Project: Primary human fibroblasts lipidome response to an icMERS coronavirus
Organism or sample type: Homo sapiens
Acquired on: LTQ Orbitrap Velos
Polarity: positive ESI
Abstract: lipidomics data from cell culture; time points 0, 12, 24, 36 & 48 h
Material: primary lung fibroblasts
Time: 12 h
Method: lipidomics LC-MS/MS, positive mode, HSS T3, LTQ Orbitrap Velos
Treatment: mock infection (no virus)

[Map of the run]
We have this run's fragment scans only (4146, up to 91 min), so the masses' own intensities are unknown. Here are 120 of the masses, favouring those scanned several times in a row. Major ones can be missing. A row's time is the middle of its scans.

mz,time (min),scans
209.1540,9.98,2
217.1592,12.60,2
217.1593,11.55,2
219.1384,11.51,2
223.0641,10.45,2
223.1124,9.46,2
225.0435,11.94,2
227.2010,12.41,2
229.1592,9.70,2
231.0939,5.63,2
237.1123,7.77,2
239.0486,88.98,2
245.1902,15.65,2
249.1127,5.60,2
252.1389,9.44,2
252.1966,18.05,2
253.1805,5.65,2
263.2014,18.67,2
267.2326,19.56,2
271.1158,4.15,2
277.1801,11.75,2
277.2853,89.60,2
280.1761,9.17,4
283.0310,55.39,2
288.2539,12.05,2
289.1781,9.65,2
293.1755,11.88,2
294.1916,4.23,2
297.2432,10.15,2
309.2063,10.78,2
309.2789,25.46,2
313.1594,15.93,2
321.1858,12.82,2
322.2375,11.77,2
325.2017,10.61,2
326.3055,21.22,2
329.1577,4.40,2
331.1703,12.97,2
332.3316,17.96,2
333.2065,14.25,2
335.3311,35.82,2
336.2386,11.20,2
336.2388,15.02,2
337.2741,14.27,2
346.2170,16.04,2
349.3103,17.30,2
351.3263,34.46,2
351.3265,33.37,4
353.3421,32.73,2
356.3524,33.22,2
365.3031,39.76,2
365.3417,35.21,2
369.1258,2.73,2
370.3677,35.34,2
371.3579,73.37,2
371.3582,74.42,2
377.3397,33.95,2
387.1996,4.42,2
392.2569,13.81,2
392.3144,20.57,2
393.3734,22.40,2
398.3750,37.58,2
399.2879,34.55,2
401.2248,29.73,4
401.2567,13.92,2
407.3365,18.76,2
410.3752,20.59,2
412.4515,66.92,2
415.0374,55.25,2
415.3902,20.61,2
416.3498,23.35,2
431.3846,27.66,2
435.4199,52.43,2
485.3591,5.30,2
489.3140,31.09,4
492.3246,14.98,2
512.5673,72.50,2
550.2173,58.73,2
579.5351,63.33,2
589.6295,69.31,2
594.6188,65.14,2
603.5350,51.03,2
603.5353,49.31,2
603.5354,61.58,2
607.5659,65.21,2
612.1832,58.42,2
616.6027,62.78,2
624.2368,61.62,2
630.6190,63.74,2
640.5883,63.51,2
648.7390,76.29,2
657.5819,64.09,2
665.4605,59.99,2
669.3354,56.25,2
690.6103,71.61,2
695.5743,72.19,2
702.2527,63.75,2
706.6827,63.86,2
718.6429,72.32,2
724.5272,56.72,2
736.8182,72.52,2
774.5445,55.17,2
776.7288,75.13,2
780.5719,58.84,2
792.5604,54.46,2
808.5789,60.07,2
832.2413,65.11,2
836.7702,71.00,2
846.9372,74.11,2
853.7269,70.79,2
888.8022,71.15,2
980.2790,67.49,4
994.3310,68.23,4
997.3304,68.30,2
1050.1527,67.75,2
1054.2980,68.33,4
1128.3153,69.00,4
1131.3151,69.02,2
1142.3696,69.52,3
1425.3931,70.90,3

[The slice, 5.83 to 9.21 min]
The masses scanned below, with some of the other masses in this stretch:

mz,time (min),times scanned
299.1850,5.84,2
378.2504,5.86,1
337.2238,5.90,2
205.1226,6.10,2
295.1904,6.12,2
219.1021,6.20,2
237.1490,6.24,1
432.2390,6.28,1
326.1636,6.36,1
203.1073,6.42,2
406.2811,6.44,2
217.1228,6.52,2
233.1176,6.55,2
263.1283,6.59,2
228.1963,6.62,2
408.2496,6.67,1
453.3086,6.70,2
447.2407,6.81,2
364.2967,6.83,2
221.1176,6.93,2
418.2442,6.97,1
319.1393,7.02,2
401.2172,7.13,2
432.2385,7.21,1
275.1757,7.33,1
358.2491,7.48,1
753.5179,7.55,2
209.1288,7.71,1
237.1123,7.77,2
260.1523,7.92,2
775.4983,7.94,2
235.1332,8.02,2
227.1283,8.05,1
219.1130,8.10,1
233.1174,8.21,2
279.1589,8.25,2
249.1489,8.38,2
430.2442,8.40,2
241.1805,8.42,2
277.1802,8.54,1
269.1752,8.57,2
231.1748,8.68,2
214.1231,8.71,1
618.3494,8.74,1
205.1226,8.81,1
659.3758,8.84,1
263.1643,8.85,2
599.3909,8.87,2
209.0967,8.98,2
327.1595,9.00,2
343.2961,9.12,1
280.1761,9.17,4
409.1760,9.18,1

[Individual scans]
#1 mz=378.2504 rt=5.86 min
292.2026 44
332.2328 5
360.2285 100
Best ion formula, uncertain: C19H32N5O3+. Another ion of the same compound would help confirm this.

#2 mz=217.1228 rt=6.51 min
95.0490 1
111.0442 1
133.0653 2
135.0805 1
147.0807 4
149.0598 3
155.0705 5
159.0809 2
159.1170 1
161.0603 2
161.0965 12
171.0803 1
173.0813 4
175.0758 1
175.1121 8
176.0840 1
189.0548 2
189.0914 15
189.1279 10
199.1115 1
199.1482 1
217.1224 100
Composition C14H17O2+; not identified further. Confidence 0.98.
Annotated peaks:
m/z 217.1224 C14H17O2+ (precursor)
m/z 199.1115 C14H15O+ (loss of H2O)
m/z 189.1279 C13H17O+ (loss of CO)
m/z 189.0914 C12H13O2+ (loss of C2H4)
m/z 175.1121 C12H15O+ (loss of C2H2O)
m/z 175.0758 C11H11O2+ (loss of C3H6)
m/z 171.0803 C12H11O+ (loss of C2H6O)
m/z 161.0965 C11H13O+ (loss of C3H4O)
m/z 161.0603 C10H9O2+ (loss of C4H8)
m/z 159.1170 C12H15+ (loss of C2H2O2)
m/z 159.0809 C11H11O+ (loss of C3H6O)
m/z 149.0598 C9H9O2+ (loss of C5H8)
m/z 147.0807 C10H11O+ (loss of C4H6O)
m/z 135.0805 C9H11O+ (loss of C5H6O)
m/z 133.0653 C9H9O+ (loss of C5H8O)
m/z 111.0442 C6H7O2+
m/z 95.0490 C6H7O+

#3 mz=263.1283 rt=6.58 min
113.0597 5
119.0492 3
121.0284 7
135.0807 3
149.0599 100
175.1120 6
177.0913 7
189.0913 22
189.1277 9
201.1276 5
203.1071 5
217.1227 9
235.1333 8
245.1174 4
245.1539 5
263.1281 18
Composition C15H19O4+; not identified further. Confidence 1.00.
Annotated peaks:
m/z 263.1281 C15H19O4+ (precursor)
m/z 245.1174 C15H17O3+ (loss of H2O)
m/z 235.1333 C14H19O3+ (loss of CO)
m/z 217.1227 C14H17O2+ (loss of CH2O2)
m/z 203.1071 C13H15O2+ (loss of C2H4O2)
m/z 201.1276 C14H17O+ (loss of CH2O3)
m/z 189.1277 C13H17O+ (loss of C2H2O3)
m/z 189.0913 C12H13O2+ (loss of C3H6O2)
m/z 177.0913 C11H13O2+ (loss of C4H6O2)
m/z 175.1120 C12H15O+ (loss of C3H4O3)
m/z 149.0599 C9H9O2+
m/z 121.0284 C7H5O2+
m/z 113.0597 C6H9O2+

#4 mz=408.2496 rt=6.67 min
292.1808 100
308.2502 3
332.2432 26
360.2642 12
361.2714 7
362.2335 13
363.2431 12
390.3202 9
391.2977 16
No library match. Tentative formulas, best first: C21H34N3O5+ 0.36.

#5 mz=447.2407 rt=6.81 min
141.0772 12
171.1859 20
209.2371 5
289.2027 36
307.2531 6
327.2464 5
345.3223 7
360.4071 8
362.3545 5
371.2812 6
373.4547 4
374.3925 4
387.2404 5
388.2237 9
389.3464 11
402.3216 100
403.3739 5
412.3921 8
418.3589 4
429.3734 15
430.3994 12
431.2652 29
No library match. Formula: undetermined. By mass alone: 171.1859 C10H23N2+, 141.0772 C5H9N4O+.

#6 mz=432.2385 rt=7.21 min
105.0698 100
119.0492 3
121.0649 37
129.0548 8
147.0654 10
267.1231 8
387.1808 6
Best ion formula, uncertain: C24H34NO6+. Confidence 0.85.
Annotated peaks:
m/z 387.1808 C22H27O6+ (loss of C2H7N)
m/z 267.1231 C14H19O5+
m/z 147.0654 C6H11O4+
m/z 129.0548 C6H9O3+
m/z 121.0649 C8H9O+
m/z 105.0698 C8H9+

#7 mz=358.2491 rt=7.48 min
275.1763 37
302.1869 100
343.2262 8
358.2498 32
Likely formula C21H31N3O2 ([M+H]+, ion C21H32N3O2+). Confidence 0.97.
Annotated peaks:
m/z 358.2498 C21H32N3O2+ (precursor)
m/z 302.1869 C17H24N3O2+ (loss of C4H8)
m/z 275.1763 C16H23N2O2+ (loss of C5H9N)

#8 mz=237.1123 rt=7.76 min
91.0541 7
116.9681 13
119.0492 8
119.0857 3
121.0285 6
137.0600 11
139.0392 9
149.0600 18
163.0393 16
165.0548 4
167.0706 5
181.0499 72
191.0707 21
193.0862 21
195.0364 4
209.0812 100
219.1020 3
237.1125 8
Likely formula C13H16O4 ([M+H]+, ion C13H17O4+). Confidence 0.75.
Annotated peaks:
m/z 237.1125 C13H17O4+ (precursor)
m/z 209.0812 C11H13O4+ (loss of C2H4)
m/z 193.0862 C11H13O3+ (loss of C2H4O)
m/z 191.0707 C11H11O3+ (loss of C2H6O)
m/z 181.0499 C9H9O4+ (loss of C4H8)
m/z 167.0706 C9H11O3+ (loss of C4H6O)
m/z 163.0393 C9H7O3+ (loss of C4H10O)
m/z 149.0600 C9H9O2+ (loss of C4H8O2)
m/z 139.0392 C7H7O3+ (loss of C6H10O)
m/z 137.0600 C8H9O2+
m/z 121.0285 C7H5O2+
m/z 119.0492 C8H7O+
m/z 91.0541 C7H7+

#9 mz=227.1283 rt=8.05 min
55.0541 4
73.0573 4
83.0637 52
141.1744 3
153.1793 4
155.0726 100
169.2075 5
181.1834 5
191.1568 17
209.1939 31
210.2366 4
Best ion formula, uncertain: C12H19O4+. A better scan would help confirm this. Some main peaks are unassigned, so the spectrum may be mixed.

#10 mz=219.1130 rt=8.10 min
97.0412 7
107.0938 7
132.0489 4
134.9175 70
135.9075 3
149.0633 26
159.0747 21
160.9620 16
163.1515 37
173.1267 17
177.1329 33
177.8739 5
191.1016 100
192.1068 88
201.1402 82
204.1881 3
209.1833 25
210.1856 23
Best ion formula, uncertain: C12H15N2O2+. A better scan would help confirm this. Some main peaks are unassigned, so the spectrum may be mixed.

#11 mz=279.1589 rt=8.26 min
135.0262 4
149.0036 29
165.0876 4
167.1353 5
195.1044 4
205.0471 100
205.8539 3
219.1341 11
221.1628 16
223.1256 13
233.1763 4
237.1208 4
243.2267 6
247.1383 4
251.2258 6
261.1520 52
Best ion formula, uncertain: C16H23O4+. Some main peaks are unassigned, so the spectrum may be mixed.

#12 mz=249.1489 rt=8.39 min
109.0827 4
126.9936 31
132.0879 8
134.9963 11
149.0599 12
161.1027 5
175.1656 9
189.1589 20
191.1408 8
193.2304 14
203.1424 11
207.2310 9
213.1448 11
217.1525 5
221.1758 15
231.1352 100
Likely formula C15H20O3 ([M+H]+, ion C15H21O3+).

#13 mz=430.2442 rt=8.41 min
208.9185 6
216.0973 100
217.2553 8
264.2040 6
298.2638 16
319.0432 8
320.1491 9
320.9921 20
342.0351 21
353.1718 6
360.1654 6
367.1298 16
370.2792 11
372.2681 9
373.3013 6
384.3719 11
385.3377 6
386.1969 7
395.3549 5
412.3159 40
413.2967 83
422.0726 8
Composition C21H36NO8+; not identified further. A better scan would help confirm this. Some main peaks are unassigned, so the spectrum may be mixed.

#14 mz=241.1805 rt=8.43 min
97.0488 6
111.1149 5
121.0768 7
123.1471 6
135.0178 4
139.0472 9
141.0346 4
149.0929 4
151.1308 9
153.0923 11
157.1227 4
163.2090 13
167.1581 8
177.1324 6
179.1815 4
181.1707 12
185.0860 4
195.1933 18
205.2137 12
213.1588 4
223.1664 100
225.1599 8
Composition C14H25O3+; not identified further. A better scan would help confirm this.

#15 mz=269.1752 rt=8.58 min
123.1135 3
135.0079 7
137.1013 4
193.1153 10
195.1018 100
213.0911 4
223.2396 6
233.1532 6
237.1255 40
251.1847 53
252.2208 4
Composition C15H25O4+; not identified further. A better scan would help confirm this. Some main peaks are unassigned, so the spectrum may be mixed.

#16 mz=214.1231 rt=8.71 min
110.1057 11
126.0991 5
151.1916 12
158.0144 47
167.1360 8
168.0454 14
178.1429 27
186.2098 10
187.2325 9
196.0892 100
Best ion formula, uncertain: C14H16NO+. Some main peaks are unassigned, so the spectrum may be mixed.

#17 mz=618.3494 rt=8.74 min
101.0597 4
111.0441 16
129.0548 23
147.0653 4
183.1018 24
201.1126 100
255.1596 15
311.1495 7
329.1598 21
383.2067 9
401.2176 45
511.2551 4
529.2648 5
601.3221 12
Likely (AA-BD)3 cyclic, O=C1CCCCC(=O)OCCCCOC(=O)CCCCC(=O)OCCCCOC(=O)CCCCC(=O)OCCCCO1 (C30H48O12, [M+NH4]+). Confidence 0.82.
Annotated peaks:
m/z 601.3221 C30H49O12+ (loss of NH3)
m/z 529.2648 C26H41O11+ (loss of C4H11NO)
m/z 401.2176 C20H33O8+
m/z 383.2067 C20H31O7+
m/z 329.1598 C16H25O7+
m/z 311.1495 C16H23O6+
m/z 255.1596 C14H23O4+
m/z 201.1126 C10H17O4+
m/z 183.1018 C10H15O3+
m/z 129.0548 C6H9O3+
m/z 111.0441 C6H7O2+
m/z 101.0597 C5H9O2+
Possible structures for C30H48O12 [M+NH4]+ (probability):
0.82 (AA-BD)3 cyclic, O=C1CCCCC(=O)OCCCCOC(=O)CCCCC(=O)OCCCCOC(=O)CCCCC(=O)OCCCCO1
0.18 none of these

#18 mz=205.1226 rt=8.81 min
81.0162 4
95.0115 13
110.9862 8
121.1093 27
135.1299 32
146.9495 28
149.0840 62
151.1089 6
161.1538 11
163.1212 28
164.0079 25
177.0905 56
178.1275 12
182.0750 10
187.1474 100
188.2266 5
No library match. Formula: undetermined. Losses from the precursor: C2H4 to 177.0905.

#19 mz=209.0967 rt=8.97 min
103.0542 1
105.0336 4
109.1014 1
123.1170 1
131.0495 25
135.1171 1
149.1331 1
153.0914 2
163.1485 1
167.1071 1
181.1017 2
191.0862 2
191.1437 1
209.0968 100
Likely formula C15H12O ([M+H]+, ion C15H13O+). Confidence 0.97. Class: Linear 1,3-diarylpropanoids.
Annotated peaks:
m/z 209.0968 C15H13O+ (precursor)
m/z 191.0862 C15H11+ (loss of H2O)
m/z 181.1017 C14H13+ (loss of CO)
m/z 131.0495 C9H7O+ (loss of C6H6)
m/z 105.0336 C7H5O+
m/z 103.0542 C8H7+
Possible structures for C15H12O [M+H]+ (probability):
0.48 Chalcone, O=C(C=Cc1ccccc1)c1ccccc1
0.52 none of these

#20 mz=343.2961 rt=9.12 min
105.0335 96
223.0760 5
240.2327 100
Composition C19H39N2O3+; not identified further. Confidence 0.97.
Annotated peaks:
m/z 240.2327 C15H30NO+
m/z 105.0335 C7H5O+

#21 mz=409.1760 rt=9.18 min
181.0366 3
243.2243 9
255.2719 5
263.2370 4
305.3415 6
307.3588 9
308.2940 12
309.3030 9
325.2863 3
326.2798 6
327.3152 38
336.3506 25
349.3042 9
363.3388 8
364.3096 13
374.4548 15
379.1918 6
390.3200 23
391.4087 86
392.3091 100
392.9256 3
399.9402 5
Best ion formula, uncertain: C23H25N2O5+. Some main peaks are unassigned, so the spectrum may be mixed.

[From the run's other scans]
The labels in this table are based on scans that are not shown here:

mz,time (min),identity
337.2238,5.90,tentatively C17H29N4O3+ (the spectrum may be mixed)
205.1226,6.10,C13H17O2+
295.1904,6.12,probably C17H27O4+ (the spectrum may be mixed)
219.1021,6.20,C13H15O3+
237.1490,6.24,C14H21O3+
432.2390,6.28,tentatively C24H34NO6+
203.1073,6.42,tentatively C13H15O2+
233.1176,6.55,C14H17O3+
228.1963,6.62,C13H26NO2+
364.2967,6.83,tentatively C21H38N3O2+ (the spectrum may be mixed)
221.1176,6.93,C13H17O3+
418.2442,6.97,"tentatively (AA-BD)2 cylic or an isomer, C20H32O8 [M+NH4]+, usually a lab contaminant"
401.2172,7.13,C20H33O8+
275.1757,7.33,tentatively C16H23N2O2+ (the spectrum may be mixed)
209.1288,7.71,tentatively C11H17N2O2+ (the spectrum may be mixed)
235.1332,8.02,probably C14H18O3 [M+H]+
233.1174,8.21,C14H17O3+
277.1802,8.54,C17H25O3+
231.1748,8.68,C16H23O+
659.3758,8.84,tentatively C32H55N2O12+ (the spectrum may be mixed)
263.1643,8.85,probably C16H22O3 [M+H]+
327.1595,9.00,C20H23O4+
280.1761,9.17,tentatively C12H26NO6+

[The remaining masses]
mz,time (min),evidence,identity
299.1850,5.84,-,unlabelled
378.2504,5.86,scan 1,tentatively C19H32N5O3+
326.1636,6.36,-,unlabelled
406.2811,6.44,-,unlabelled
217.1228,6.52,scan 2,C14H17O2+
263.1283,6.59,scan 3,C15H19O4+
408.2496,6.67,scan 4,unlabelled
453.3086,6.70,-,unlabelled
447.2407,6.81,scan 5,unlabelled
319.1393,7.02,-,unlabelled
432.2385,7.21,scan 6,tentatively C24H34NO6+
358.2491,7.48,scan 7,probably C21H31N3O2 [M+H]+
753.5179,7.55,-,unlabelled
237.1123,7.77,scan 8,probably C13H16O4 [M+H]+
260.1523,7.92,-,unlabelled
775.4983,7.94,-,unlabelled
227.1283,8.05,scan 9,tentatively C12H19O4+ (the spectrum may be mixed)
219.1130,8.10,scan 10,tentatively C12H15N2O2+ (the spectrum may be mixed)
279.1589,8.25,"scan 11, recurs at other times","tentatively C16H23O4+ (the spectrum may be mixed) (perhaps background, or a peak's tail)"
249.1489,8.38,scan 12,probably C15H20O3 [M+H]+
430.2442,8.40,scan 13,probably C21H36NO8+ (the spectrum may be mixed)
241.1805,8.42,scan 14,probably C14H25O3+
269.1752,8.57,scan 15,probably C15H25O4+ (the spectrum may be mixed)
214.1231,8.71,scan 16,tentatively C14H16NO+ (the spectrum may be mixed)
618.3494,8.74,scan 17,"likely (AA-BD)3 cyclic, C30H48O12 [M+NH4]+, usually a lab contaminant"
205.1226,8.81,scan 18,unlabelled
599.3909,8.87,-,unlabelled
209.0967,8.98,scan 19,probably C15H12O [M+H]+
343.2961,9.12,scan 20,C19H39N2O3+
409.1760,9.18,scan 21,tentatively C23H25N2O5+ (the spectrum may be mixed)